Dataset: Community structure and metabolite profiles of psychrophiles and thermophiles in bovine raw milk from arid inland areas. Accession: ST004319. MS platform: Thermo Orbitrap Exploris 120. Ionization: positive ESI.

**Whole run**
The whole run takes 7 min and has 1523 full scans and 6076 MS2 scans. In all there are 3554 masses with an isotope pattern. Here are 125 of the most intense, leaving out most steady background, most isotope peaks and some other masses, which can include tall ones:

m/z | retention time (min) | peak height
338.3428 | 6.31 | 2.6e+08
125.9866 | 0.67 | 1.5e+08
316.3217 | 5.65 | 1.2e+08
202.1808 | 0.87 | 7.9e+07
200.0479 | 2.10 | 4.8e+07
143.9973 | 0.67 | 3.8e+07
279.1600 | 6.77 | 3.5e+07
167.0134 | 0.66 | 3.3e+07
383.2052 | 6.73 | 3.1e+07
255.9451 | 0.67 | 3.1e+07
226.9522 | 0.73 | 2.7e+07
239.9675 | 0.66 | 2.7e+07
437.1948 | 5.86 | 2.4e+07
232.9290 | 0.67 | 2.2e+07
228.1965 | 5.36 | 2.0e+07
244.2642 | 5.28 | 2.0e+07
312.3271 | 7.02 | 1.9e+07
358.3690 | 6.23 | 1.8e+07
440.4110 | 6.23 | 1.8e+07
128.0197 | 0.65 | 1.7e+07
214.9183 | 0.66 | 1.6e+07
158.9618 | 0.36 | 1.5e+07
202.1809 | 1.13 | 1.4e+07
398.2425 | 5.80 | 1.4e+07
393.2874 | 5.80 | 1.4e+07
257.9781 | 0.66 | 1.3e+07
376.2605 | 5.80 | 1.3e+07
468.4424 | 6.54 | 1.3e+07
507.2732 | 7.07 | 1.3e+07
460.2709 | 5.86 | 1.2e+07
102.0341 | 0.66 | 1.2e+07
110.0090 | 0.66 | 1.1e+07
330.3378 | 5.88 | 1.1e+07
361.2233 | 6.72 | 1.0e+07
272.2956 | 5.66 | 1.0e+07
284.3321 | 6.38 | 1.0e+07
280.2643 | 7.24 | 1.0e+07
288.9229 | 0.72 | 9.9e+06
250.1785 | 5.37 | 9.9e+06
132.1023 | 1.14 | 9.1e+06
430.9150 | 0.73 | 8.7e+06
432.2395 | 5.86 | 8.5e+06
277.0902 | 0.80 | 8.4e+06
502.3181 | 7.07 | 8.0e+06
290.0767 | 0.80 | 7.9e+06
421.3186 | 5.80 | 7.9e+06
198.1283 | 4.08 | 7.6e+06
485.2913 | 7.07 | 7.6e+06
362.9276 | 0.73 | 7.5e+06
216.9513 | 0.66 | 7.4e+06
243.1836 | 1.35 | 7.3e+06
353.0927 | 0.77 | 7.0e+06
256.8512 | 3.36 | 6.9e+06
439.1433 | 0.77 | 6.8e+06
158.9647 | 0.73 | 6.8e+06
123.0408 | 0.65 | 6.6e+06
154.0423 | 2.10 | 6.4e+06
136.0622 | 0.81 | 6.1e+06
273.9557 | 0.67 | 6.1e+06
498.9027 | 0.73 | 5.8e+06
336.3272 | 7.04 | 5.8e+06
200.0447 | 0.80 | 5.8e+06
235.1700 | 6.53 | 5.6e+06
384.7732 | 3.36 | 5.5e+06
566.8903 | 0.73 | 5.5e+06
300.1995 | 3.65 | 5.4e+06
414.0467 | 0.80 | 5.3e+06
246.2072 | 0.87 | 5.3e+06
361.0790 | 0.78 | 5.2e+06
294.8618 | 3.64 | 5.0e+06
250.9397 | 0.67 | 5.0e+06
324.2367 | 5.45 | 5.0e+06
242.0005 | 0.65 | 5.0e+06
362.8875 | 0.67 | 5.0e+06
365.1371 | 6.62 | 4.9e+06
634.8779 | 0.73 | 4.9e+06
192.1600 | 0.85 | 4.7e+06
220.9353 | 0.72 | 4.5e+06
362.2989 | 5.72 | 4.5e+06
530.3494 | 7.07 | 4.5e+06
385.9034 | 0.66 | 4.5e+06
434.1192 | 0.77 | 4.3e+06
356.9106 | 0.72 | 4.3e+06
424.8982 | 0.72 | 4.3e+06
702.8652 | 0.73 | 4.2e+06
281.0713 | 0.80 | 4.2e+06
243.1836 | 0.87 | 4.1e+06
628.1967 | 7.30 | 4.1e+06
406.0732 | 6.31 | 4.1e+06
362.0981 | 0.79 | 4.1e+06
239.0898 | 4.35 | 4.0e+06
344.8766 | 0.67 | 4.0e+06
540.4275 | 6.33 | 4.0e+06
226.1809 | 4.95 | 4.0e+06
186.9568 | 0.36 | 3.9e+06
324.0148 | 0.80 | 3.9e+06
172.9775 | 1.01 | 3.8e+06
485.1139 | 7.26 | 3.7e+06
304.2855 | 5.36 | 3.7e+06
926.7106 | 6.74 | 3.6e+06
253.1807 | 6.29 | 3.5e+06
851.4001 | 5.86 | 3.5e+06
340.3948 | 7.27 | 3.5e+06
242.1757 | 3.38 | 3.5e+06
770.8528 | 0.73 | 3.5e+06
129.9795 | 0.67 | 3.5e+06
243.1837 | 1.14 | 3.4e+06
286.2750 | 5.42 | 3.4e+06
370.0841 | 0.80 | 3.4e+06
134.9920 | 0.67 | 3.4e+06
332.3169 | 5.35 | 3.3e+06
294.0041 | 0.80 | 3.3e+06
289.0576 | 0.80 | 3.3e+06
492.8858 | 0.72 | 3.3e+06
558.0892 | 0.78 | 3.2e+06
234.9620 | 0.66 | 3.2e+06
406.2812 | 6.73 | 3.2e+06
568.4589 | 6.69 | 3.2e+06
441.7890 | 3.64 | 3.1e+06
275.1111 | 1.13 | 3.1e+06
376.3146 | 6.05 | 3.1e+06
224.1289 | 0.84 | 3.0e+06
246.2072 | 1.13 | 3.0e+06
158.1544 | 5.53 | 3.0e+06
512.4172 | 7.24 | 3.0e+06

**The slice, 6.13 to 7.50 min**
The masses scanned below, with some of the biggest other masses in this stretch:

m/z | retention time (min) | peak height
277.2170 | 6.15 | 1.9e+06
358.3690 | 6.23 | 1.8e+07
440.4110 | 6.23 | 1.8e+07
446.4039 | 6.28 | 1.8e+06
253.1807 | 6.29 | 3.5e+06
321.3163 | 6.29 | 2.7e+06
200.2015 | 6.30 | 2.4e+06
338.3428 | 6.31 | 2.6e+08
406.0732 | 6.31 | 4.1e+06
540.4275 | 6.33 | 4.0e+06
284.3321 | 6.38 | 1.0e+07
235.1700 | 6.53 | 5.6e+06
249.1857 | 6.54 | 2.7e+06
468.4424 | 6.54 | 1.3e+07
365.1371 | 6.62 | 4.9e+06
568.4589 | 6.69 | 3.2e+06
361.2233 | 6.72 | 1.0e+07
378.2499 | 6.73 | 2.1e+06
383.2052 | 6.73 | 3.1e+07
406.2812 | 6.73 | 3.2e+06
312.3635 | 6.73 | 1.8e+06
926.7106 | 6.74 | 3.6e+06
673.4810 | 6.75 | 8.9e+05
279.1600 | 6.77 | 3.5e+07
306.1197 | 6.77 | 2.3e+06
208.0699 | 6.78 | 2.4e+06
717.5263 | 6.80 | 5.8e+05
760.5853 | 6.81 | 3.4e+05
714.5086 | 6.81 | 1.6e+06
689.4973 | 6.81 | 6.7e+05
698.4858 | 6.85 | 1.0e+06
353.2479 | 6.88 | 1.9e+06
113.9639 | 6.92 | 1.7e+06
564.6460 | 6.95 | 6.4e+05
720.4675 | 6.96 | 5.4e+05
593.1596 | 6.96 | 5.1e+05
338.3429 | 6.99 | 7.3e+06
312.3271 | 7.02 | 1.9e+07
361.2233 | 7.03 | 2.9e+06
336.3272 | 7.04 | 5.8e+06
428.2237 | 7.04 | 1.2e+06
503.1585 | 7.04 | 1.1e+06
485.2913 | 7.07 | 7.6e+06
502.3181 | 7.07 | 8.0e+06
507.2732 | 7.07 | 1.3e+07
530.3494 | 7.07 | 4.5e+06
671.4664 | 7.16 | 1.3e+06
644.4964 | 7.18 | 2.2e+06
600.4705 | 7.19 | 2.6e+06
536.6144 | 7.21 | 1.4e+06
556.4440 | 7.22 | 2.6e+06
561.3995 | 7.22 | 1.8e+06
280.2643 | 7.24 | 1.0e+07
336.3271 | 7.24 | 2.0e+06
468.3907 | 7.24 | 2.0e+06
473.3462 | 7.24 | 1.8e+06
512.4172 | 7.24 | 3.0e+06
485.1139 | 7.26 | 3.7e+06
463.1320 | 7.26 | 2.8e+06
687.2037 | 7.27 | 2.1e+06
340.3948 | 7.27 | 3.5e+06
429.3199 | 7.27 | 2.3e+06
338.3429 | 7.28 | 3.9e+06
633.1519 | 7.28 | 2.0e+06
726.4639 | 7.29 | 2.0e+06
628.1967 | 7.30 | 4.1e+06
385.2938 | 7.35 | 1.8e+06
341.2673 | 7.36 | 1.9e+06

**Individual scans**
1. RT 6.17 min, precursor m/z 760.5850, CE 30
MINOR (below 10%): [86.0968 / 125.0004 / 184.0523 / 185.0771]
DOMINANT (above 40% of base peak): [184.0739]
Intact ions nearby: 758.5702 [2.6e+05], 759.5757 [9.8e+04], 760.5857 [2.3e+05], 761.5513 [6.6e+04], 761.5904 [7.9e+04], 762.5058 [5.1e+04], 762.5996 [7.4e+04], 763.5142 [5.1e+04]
Fragments are those of a phosphatidylcholine. Mass fits PC 34:1, C42H82NO8P, as [M+H]+.
Fragment ions: 86.0968 = C5H12N+; 184.0739 = C5H15NO4P+

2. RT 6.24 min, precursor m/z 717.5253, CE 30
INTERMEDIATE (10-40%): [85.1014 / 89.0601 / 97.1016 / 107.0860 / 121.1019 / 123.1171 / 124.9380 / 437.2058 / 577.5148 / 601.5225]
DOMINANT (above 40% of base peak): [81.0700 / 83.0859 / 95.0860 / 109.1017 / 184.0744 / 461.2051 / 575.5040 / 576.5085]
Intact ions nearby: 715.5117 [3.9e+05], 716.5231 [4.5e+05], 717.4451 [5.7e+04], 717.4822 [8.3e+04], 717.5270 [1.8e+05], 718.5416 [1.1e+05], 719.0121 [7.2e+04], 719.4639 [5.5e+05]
Ion formula probably C39H75NO8P+. What was isolated is the M+1 isotope of that ion. Confidence 0.77.

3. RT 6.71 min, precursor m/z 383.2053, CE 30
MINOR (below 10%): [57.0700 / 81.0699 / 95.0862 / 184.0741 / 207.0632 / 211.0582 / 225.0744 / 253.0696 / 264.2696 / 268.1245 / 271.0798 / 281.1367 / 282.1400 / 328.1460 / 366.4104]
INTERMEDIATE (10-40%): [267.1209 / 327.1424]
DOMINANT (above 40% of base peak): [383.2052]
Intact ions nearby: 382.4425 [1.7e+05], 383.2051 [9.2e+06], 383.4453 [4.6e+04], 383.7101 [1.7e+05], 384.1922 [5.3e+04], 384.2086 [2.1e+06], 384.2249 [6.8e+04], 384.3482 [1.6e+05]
[M+Na]+ of C18H32O7, probably Tributyl citrate, CCCCOC(=O)CC(O)(CC(=O)OCCCC)C(=O)OCCCC. Confidence 0.86. Class: Carboxylic acids and derivatives.
Candidates for C18H32O7 [M+Na]+, with the chance of each: Tributyl citrate, CCCCOC(=O)CC(O)(CC(=O)OCCCC)C(=O)OCCCC, p=0.86; tris(2-methylpropyl) 2-hydroxypropane-1,2,3-tricarboxylate, CC(C)COC(=O)CC(O)(CC(=O)OCC(C)C)C(=O)OCC(C)C, p=0.06; not listed, p=0.08
Fragment ions: 207.0632 = C9H12NaO4+ (C9H20O3 lost); 253.0696 = C10H14NaO6+ (C8H18O lost); 267.1209 = C12H20NaO5+ (C6H12O2 lost); 271.0798 = C10H16NaO7+ (C8H16 lost); 281.1367 = C13H22NaO5+ (C5H10O2 lost); 327.1424 = C14H24NaO7+ (C4H8 lost); 383.2052 = C18H32NaO7+ precursor

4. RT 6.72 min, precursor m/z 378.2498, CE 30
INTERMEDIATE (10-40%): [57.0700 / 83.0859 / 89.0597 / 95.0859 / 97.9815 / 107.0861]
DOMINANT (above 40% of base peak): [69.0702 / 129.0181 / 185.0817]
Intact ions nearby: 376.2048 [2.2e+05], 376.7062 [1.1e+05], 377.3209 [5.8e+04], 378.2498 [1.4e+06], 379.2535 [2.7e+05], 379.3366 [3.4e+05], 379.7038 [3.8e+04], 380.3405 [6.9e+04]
Appears at about the same time as scan 3, and the two masses fit one molecule, C18H32O7, as [M+Na]+ there and [M+NH4]+ here. Tentatively Tributyl citrate, CCCCOC(=O)CC(O)(CC(=O)OCCCC)C(=O)OCCCC (C18H32O7, [M+NH4]+). Confidence 0.52. Class: Carboxylic acids and derivatives.
Candidates for C18H32O7 [M+NH4]+, with the chance of each: Tributyl citrate, CCCCOC(=O)CC(O)(CC(=O)OCCCC)C(=O)OCCCC, p=0.52; tris(2-methylpropyl) 2-hydroxypropane-1,2,3-tricarboxylate, CC(C)COC(=O)CC(O)(CC(=O)OCC(C)C)C(=O)OCC(C)C, p=0.12; dibutyl 2-(1-butylperoxyethenyl)-2-hydroxybutanedioate, C=C(OOCCCC)C(O)(CC(=O)OCCCC)C(=O)OCCCC, p=0.11; CCCCCCCCOC(=O)CC(O)(CC(=O)OCCCC)C(=O)O, p=0.04; tributyl 1-hydroxypropane-1,2,3-tricarboxylate, CCCCOC(=O)CC(C(=O)OCCCC)C(O)C(=O)OCCCC, p=0.03; not listed, p=0.18
Fragment ions: 57.0700 = C4H9+; 69.0702 = C5H9+; 83.0859 = C6H11+; 89.0597 = C4H9O2+; 95.0859 = C7H11+; 107.0861 = C8H11+; 129.0181 = C5H5O4+; 185.0817 = C9H13O4+

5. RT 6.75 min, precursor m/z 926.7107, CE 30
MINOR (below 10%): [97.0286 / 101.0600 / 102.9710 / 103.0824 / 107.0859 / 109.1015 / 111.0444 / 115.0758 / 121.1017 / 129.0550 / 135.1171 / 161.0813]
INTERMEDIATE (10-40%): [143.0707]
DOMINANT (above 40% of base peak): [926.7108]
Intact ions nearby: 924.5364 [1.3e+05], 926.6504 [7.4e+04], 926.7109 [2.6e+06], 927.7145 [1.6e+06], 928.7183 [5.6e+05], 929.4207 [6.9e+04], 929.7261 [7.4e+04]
Low-mass fragments fit 161.0813 C7H13O4+, 143.0707 C7H11O3+, 135.1171 C10H15+, 129.0550 C6H9O3+, 121.1017 C9H13+, 115.0758 C6H11O2+, 111.0444 C6H7O2+, 109.1015 C8H13+, 107.0859 C8H11+, 101.0600 C5H9O2+, 97.0286 C5H5O2+. No formula scored well. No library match.

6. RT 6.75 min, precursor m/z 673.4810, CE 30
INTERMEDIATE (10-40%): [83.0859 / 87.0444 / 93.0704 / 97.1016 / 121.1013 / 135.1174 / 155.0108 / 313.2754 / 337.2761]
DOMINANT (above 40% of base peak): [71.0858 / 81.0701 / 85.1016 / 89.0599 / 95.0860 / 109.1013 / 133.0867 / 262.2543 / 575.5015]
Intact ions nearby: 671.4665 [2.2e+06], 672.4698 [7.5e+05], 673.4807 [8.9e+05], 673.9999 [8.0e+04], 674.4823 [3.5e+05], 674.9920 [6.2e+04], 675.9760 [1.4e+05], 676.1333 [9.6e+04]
Likely formula C37H69O8P ([M+H]+, ion C37H70O8P+). Confidence 0.92. Class: Glycerophospholipids. This scan alone may not settle the call.
Fragment ions: 71.0858 = C5H11+; 81.0701 = C6H9+; 83.0859 = C6H11+; 85.1016 = C6H13+; 87.0444 = C4H7O2+; 93.0704 = C7H9+; 95.0860 = C7H11+; 97.1016 = C7H13+; 109.1013 = C8H13+; 121.1013 = C9H13+; 135.1174 = C10H15+; 155.0108 = C3H8O5P+; 313.2754 = C19H37O3+

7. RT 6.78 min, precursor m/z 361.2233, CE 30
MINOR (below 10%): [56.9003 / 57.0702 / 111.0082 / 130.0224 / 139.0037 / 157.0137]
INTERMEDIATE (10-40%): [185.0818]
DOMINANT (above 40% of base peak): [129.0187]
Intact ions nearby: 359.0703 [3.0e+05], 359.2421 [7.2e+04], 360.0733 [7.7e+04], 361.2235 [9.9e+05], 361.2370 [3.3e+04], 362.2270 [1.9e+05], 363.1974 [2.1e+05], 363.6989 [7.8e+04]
Appears at about the same time as scan 3, and the two masses fit one molecule, C18H32O7, as [M+Na]+ there and [M+H]+ here. [M+H]+ of Tributyl citrate (C18H32O7); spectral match. CCCCOC(=O)CC(O)(CC(=O)OCCCC)C(=O)OCCCC. Compound class: Organic acids and derivatives > Carboxylic acids and derivatives.
Fragment ions: 57.0702 = C4H9+ (*CCCC); 111.0082 = C5H3O3+; 129.0187 = C5H5O4+; 157.0137 = C6H5O5+; 185.0818 = C9H13O4+ (C9H20O3 lost)

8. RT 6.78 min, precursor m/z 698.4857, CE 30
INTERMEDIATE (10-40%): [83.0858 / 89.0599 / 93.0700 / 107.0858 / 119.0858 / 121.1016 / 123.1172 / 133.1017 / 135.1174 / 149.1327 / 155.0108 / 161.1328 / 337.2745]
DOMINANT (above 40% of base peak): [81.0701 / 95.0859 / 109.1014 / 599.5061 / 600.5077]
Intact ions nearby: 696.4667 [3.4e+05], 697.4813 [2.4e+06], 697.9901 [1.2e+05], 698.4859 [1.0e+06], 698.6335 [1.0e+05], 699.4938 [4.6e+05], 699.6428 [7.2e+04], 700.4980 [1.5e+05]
Tentatively the lipid PA 36:4 (C39H69O8P, [M+H]+). What was isolated is the M+1 isotope of that ion. Confidence 0.53.

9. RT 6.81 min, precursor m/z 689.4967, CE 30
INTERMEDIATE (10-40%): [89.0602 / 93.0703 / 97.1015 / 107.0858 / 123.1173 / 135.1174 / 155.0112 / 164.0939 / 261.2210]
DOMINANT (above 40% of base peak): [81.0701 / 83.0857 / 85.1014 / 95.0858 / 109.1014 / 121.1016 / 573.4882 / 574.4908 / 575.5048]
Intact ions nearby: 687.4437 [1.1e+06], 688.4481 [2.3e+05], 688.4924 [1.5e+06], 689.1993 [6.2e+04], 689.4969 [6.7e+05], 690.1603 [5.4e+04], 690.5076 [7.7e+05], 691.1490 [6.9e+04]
Ion formula probably C37H71NO8P+. Confidence 0.89. Class: Glycerophospholipids. What was isolated is the M+1 isotope of that ion.

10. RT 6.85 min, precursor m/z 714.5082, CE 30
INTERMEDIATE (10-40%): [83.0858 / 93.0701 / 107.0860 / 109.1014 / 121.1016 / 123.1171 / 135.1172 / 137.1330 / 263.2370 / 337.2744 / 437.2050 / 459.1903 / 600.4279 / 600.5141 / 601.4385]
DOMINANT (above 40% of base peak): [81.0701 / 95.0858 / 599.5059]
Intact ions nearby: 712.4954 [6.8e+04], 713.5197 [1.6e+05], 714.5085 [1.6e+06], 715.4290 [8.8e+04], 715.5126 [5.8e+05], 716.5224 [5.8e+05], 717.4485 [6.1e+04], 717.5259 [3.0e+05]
Ion formula probably C39H73NO8P+. Confidence 0.86. Class: Glycerophospholipids.
Fragment ions: 81.0701 = C6H9+; 83.0858 = C6H11+; 93.0701 = C7H9+; 95.0858 = C7H11+; 107.0860 = C8H11+; 109.1014 = C8H13+; 121.1016 = C9H13+; 123.1171 = C9H15+; 135.1172 = C10H15+; 137.1330 = C10H17+; 263.2370 = C18H31O+; 337.2744 = C21H37O3+; 600.5141 = C35H71NO4P+ (C4H2O4 lost); 601.4385 = C37H62O4P+

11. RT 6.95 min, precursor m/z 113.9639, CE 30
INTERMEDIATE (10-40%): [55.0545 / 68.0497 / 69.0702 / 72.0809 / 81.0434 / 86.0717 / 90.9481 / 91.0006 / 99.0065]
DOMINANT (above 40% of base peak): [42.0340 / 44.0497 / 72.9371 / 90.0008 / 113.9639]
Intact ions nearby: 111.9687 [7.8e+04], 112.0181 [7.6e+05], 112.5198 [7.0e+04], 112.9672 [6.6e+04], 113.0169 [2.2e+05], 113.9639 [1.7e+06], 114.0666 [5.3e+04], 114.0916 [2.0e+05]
No formula scored well. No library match.

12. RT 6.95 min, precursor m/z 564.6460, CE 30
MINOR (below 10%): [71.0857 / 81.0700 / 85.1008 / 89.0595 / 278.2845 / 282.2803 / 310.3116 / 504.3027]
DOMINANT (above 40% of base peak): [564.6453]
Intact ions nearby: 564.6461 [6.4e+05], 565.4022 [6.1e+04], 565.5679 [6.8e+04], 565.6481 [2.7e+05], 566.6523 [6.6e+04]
Low-mass fragments fit 89.0595 C4H9O2+, 81.0700 C6H9+, 71.0857 C5H11+. Possible markers: 89.0595 (polyethylene glycol unit). No formula scored well. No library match.

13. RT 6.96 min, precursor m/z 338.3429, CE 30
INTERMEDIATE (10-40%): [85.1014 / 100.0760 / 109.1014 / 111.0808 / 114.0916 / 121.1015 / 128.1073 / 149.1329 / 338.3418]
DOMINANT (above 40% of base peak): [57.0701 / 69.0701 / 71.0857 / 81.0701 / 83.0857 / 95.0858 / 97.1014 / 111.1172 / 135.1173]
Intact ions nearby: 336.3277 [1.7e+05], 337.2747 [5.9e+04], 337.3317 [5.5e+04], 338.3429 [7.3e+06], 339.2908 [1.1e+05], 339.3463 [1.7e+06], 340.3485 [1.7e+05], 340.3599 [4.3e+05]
Likely formula C22H43NO ([M+H]+, ion C22H44NO+). Confidence 0.94. Class: Fatty Acyls.
Fragment ions: 57.0701 = C4H9+; 69.0701 = C5H9+; 71.0857 = C5H11+; 81.0701 = C6H9+; 83.0857 = C6H11+; 85.1014 = C6H13+; 95.0858 = C7H11+; 97.1014 = C7H13+; 100.0760 = C5H10NO+; 109.1014 = C8H13+; 111.0808 = C7H11O+; 111.1172 = C8H15+; 114.0916 = C6H12NO+; 121.1015 = C9H13+; 128.1073 = C7H14NO+; 135.1173 = C10H15+; 149.1329 = C11H17+; 338.3418 = C22H44NO+ precursor

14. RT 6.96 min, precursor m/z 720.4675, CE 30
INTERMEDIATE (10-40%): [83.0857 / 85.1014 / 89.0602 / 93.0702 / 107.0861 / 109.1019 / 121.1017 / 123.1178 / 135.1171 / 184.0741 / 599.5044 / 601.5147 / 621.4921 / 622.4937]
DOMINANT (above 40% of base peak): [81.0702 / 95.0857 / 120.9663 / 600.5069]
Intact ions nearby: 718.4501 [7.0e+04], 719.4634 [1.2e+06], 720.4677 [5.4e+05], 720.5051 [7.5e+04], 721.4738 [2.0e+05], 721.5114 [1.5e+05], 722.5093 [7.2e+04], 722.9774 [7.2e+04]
Low-mass fragments fit 135.1171 C10H15+, 121.1017 C9H13+, 109.1019 C8H13+, 107.0861 C8H11+, 95.0857 C7H11+, 93.0702 C7H9+, 89.0602 C4H9O2+, 85.1014 C6H13+, 83.0857 C6H11+, 81.0702 C6H9+. Possible markers: 89.0602 (polyethylene glycol unit). No formula scored well. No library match.

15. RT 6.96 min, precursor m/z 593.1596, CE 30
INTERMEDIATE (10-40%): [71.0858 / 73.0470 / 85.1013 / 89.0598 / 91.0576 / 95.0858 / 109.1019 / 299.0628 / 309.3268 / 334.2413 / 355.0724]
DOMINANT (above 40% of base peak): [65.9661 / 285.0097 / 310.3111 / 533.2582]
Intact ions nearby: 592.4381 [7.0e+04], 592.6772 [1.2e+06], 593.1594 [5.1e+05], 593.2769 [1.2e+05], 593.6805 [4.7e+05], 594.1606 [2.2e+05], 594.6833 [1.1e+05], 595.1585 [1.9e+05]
Reads as siloxane background ion. This scan alone may not settle the call. Confidence 0.93. The spectrum may be mixed.

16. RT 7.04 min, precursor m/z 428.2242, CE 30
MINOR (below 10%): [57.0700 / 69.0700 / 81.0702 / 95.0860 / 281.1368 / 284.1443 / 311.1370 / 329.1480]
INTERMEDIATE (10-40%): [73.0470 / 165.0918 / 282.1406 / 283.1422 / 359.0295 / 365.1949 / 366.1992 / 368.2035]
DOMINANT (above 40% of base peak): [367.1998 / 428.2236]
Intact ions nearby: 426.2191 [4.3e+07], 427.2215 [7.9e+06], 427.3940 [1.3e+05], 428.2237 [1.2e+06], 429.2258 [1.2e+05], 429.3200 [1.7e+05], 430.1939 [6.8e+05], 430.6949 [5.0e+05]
Low-mass fragments fit 165.0918 C10H13O2+, 95.0860 C7H11+, 81.0702 C6H9+, 69.0700 C5H9+, 57.0700 C4H9+. No formula scored well. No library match.

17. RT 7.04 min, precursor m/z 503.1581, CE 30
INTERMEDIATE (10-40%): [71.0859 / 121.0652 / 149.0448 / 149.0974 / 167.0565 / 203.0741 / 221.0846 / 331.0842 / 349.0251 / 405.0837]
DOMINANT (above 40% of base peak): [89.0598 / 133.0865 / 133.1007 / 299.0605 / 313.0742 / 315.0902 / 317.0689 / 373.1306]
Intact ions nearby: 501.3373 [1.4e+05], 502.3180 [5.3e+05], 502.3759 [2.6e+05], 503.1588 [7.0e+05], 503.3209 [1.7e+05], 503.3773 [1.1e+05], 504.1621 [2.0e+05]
Low-mass fragments fit 167.0565 C6H7N4O2+, 149.0448 C5H9O5+, 133.0865 C6H13O3+, 121.0652 C8H9O+, 89.0598 C4H9O2+, 71.0859 C5H11+. Possible markers: 133.0865 (polyethylene glycol unit), 89.0598 (polyethylene glycol unit). No formula scored well. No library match.

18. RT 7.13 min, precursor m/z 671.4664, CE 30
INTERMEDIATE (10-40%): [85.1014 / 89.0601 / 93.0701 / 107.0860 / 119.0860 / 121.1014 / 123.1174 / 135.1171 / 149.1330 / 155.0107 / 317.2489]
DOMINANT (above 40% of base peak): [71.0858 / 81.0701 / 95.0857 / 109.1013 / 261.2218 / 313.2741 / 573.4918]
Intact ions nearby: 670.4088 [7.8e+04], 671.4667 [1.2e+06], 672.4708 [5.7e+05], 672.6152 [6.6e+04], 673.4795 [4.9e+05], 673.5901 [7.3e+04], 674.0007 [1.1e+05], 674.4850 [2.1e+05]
Likely formula C37H67O8P ([M+H]+, ion C37H68O8P+). Confidence 0.99. Class: Glycerophospholipids.
Fragment ions: 71.0858 = C5H11+; 81.0701 = C6H9+; 85.1014 = C6H13+; 93.0701 = C7H9+; 95.0857 = C7H11+; 107.0860 = C8H11+; 109.1013 = C8H13+; 119.0860 = C9H11+; 121.1014 = C9H13+; 123.1174 = C9H15+; 135.1171 = C10H15+; 149.1330 = C11H17+; 155.0107 = C3H8O5P+; 261.2218 = C18H29O+; 313.2741 = C19H37O3+; 317.2489 = C21H33O2+

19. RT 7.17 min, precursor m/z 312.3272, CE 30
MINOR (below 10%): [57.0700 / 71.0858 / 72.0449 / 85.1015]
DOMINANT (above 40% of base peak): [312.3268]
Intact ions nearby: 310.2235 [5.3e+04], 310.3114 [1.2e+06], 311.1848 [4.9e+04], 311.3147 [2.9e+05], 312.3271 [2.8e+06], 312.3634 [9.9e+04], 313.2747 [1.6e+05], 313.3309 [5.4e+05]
Likely formula C20H41NO ([M+H]+, ion C20H42NO+). Confidence 0.96.
Fragment ions: 57.0700 = C4H9+; 71.0858 = C5H11+; 72.0449 = C3H6NO+; 85.1015 = C6H13+; 312.3268 = C20H42NO+ precursor

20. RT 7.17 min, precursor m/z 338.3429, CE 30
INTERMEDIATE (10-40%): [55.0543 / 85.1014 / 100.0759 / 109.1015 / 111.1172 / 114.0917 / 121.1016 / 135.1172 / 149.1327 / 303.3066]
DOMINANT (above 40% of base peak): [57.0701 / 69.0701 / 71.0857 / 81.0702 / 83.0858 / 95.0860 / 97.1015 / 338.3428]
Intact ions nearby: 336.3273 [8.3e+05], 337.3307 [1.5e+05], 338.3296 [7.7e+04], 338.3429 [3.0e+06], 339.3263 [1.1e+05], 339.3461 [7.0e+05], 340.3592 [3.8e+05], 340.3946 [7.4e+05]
FA 22:1 amide, C22H43NO, [M+H]+ (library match). Compound class: fatty acid amide.
Fragment ions: 55.0543 = C4H7+; 57.0701 = C4H9+; 69.0701 = C5H9+; 71.0857 = C5H11+; 81.0702 = C6H9+; 83.0858 = C6H11+; 85.1014 = C6H13+; 95.0860 = C7H11+; 97.1015 = C7H13+; 100.0759 = C5H10NO+; 109.1015 = C8H13+; 111.1172 = C8H15+; 114.0917 = C6H12NO+; 121.1016 = C9H13+; 135.1172 = C10H15+; 149.1327 = C11H17+; 338.3428 = C22H44NO+ precursor

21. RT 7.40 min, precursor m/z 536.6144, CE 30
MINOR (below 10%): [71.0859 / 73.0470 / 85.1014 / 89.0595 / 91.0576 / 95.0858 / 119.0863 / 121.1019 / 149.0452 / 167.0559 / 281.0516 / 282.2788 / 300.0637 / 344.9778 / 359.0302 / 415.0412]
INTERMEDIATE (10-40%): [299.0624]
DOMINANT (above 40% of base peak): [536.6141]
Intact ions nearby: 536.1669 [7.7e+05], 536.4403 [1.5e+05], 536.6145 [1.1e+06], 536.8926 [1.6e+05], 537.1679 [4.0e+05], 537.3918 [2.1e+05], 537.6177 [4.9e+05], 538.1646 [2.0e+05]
Low-mass fragments fit 149.0452 C5H9O5+, 121.1019 C9H13+, 119.0863 C9H11+, 95.0858 C7H11+, 85.1014 C6H13+, 71.0859 C5H11+. No formula scored well. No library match. The spectrum may be mixed.

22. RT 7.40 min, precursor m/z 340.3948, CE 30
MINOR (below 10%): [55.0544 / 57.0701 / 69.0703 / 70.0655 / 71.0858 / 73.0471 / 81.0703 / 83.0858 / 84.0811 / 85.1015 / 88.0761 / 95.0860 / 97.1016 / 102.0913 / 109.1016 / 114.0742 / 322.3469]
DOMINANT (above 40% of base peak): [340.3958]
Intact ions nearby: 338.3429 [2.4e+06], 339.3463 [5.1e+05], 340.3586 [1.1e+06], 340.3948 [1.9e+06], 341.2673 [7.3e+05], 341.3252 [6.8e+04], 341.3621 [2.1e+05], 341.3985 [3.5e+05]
Ion formula C23H50N+; adduct and structure open. Confidence 0.93. Class: Organonitrogen compounds. This scan alone may not settle the call.
Fragment ions: 55.0544 = C4H7+; 57.0701 = C4H9+; 69.0703 = C5H9+; 71.0858 = C5H11+; 83.0858 = C6H11+; 85.1015 = C6H13+; 97.1016 = C7H13+; 340.3958 = C23H50N+ precursor

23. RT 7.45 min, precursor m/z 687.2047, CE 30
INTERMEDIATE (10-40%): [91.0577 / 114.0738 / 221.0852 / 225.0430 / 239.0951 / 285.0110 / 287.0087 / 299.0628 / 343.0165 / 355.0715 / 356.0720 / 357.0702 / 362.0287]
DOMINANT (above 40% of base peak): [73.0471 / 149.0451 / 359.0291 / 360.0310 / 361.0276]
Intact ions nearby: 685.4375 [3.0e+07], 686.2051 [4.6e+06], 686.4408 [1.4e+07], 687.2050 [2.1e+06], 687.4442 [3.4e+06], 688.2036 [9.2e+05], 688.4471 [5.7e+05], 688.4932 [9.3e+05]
Reads as siloxane background ion. Confidence 0.95. The spectrum may be mixed.

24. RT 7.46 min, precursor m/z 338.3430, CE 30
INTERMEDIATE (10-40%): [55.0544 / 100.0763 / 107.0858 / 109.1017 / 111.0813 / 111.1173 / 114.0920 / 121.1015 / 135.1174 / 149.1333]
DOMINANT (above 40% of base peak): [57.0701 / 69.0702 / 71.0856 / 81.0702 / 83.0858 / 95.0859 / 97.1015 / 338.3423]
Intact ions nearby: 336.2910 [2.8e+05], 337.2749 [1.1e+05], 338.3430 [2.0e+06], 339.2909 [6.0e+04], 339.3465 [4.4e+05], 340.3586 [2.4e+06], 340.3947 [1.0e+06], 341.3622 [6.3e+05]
Likely formula C22H43NO ([M+H]+, ion C22H44NO+). Confidence 0.94. Class: Fatty Acyls.
Fragment ions: 55.0544 = C4H7+; 57.0701 = C4H9+; 69.0702 = C5H9+; 71.0856 = C5H11+; 81.0702 = C6H9+; 83.0858 = C6H11+; 95.0859 = C7H11+; 97.1015 = C7H13+; 100.0763 = C5H10NO+; 107.0858 = C8H11+; 109.1017 = C8H13+; 111.0813 = C7H11O+; 111.1173 = C8H15+; 114.0920 = C6H12NO+; 121.1015 = C9H13+; 135.1174 = C10H15+; 149.1333 = C11H17+; 338.3423 = C22H44NO+ precursor

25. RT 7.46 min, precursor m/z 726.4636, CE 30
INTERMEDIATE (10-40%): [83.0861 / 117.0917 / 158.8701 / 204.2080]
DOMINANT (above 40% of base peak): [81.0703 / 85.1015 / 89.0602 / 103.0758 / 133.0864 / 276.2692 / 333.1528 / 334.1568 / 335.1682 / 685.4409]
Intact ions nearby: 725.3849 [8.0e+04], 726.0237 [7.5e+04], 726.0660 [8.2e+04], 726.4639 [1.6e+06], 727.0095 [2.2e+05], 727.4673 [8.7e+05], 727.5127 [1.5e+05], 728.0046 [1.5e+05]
Low-mass fragments fit 133.0864 C6H13O3+, 117.0917 C6H13O2+, 103.0758 C5H11O2+, 89.0602 C4H9O2+, 85.1015 C6H13+, 83.0861 C6H11+, 81.0703 C6H9+. Possible markers: 133.0864 (polyethylene glycol unit), 89.0602 (polyethylene glycol unit). Candidate ion formulas, none certain: C33H69NNaO14+ 0.33. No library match.

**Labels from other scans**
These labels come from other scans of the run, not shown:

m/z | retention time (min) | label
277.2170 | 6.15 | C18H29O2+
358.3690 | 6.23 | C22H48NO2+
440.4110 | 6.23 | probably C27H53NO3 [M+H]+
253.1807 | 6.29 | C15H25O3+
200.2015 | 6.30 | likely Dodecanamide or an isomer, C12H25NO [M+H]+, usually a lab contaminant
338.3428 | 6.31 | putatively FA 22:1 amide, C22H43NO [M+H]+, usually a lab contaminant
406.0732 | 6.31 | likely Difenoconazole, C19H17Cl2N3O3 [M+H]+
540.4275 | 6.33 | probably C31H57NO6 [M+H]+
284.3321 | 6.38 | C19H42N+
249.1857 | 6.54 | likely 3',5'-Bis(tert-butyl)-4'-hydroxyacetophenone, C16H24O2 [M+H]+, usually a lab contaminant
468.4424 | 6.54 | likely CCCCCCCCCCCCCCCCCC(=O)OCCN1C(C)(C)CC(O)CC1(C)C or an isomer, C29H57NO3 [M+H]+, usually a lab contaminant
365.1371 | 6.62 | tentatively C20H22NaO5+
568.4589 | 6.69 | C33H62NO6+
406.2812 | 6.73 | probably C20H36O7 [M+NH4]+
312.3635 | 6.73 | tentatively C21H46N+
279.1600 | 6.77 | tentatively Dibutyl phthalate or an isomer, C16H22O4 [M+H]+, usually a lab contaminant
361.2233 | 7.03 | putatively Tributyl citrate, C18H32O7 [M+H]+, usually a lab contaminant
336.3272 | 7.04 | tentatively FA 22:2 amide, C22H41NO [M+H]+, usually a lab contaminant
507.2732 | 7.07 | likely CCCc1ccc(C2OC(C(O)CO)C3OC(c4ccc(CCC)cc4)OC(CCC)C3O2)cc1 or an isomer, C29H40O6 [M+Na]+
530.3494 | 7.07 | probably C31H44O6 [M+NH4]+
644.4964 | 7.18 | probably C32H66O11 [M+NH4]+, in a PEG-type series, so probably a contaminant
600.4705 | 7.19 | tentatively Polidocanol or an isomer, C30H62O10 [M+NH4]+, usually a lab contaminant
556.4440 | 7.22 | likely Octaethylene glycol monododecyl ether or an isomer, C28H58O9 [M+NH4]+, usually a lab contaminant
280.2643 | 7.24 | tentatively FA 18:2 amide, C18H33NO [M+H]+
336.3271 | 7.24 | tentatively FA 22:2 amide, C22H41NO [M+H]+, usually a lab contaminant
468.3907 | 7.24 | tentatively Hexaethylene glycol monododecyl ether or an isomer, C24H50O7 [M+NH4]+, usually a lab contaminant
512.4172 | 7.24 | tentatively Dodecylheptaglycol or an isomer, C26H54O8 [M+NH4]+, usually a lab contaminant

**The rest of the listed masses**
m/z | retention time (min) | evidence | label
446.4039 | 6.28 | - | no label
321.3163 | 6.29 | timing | probably [M+H-NH3]+ of the molecule that gives 338.3428 (putatively FA 22:1 amide), usually a lab contaminant
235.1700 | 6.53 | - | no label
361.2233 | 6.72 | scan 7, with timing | probably [M+H]+ of the molecule that gives 383.2052 (likely Tributyl citrate), usually a lab contaminant
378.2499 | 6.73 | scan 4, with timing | probably [M+NH4]+ of the molecule that gives 383.2052 (likely Tributyl citrate), usually a lab contaminant
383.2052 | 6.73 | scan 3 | likely Tributyl citrate, C18H32O7 [M+Na]+, usually a lab contaminant
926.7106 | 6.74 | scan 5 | no label
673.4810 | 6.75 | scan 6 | probably C37H69O8P [M+H]+
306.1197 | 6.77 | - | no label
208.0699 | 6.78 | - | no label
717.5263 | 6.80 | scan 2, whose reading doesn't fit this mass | no label
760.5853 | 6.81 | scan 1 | PC 34:1, C42H82NO8P [M+H]+
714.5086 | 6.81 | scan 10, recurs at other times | tentatively C39H73NO8P+ (perhaps background, or a peak's tail)
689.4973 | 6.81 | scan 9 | perhaps an isotope peak of C37H71NO8P+
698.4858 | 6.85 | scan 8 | perhaps an isotope peak of C39H70O8P+
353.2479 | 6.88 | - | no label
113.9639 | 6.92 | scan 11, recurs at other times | no label (perhaps background, or a peak's tail)
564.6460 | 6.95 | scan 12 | no label
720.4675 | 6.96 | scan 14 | no label
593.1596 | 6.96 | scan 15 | probably a siloxane background ion
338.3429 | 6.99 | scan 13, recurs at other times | probably C22H43NO [M+H]+ (perhaps background, or a peak's tail)
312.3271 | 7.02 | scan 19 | probably C20H41NO [M+H]+
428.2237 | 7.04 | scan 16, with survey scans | probably an isotope peak of 425.2158
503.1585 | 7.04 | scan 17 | no label
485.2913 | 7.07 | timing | probably [M+H]+ of the molecule that gives 507.2732 (C29H40O6)
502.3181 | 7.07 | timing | probably [M+NH4]+ of the molecule that gives 507.2732 (C29H40O6)
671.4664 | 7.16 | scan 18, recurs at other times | probably C37H67O8P [M+H]+ (perhaps background, or a peak's tail)
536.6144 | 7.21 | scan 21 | no label
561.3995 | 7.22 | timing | probably [M+Na]+ of the molecule that gives 556.4440 (likely Octaethylene glycol monododecyl ether or an isomer), usually a lab contaminant
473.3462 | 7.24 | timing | probably [M+Na]+ of the molecule that gives 468.3907 (tentatively Hexaethylene glycol monododecyl ether or an isomer), usually a lab contaminant
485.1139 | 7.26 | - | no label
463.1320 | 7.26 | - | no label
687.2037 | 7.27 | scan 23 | probably a siloxane background ion
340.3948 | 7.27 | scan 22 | probably C23H50N+
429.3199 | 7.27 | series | likely an ethoxylated polymer, in a series 44.026 Da apart in neutral mass
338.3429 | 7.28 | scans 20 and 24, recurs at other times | putatively FA 22:1 amide, C22H43NO [M+H]+, usually a lab contaminant (perhaps background, or a peak's tail)
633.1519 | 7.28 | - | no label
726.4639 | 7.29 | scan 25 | no label
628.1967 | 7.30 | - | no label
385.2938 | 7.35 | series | likely an ethoxylated polymer, in a series 44.026 Da apart in neutral mass
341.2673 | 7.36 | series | likely an ethoxylated polymer, in a series 44.026 Da apart in neutral mass

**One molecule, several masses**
- At 6.31 min, 2 masses probably come from one molecule, putatively FA 22:1 amide (C22H43NO), usually a lab contaminant: 338.3428 [M+H]+ and 321.3163 [M+H-NH3]+.
- At 6.73 min, 3 masses probably come from one molecule, likely Tributyl citrate (C18H32O7), usually a lab contaminant: 383.2052 [M+Na]+, 361.2233 [M+H]+ and 378.2499 [M+NH4]+.
- At 7.07 min, 3 masses probably come from one molecule, likely CCCc1ccc(C2OC(C(O)CO)C3OC(c4ccc(CCC)cc4)OC(CCC)C3O2)cc1 or an isomer (C29H40O6): 507.2732 [M+Na]+, 485.2913 [M+H]+ and 502.3181 [M+NH4]+.
- At 7.22 min, 2 masses probably come from one molecule, likely Octaethylene glycol monododecyl ether or an isomer (C28H58O9), usually a lab contaminant: 556.4440 [M+NH4]+ and 561.3995 [M+Na]+.
- At 7.24 min, 2 masses probably come from one molecule, tentatively Hexaethylene glycol monododecyl ether or an isomer (C24H50O7), usually a lab contaminant: 468.3907 [M+NH4]+ and 473.3462 [M+Na]+.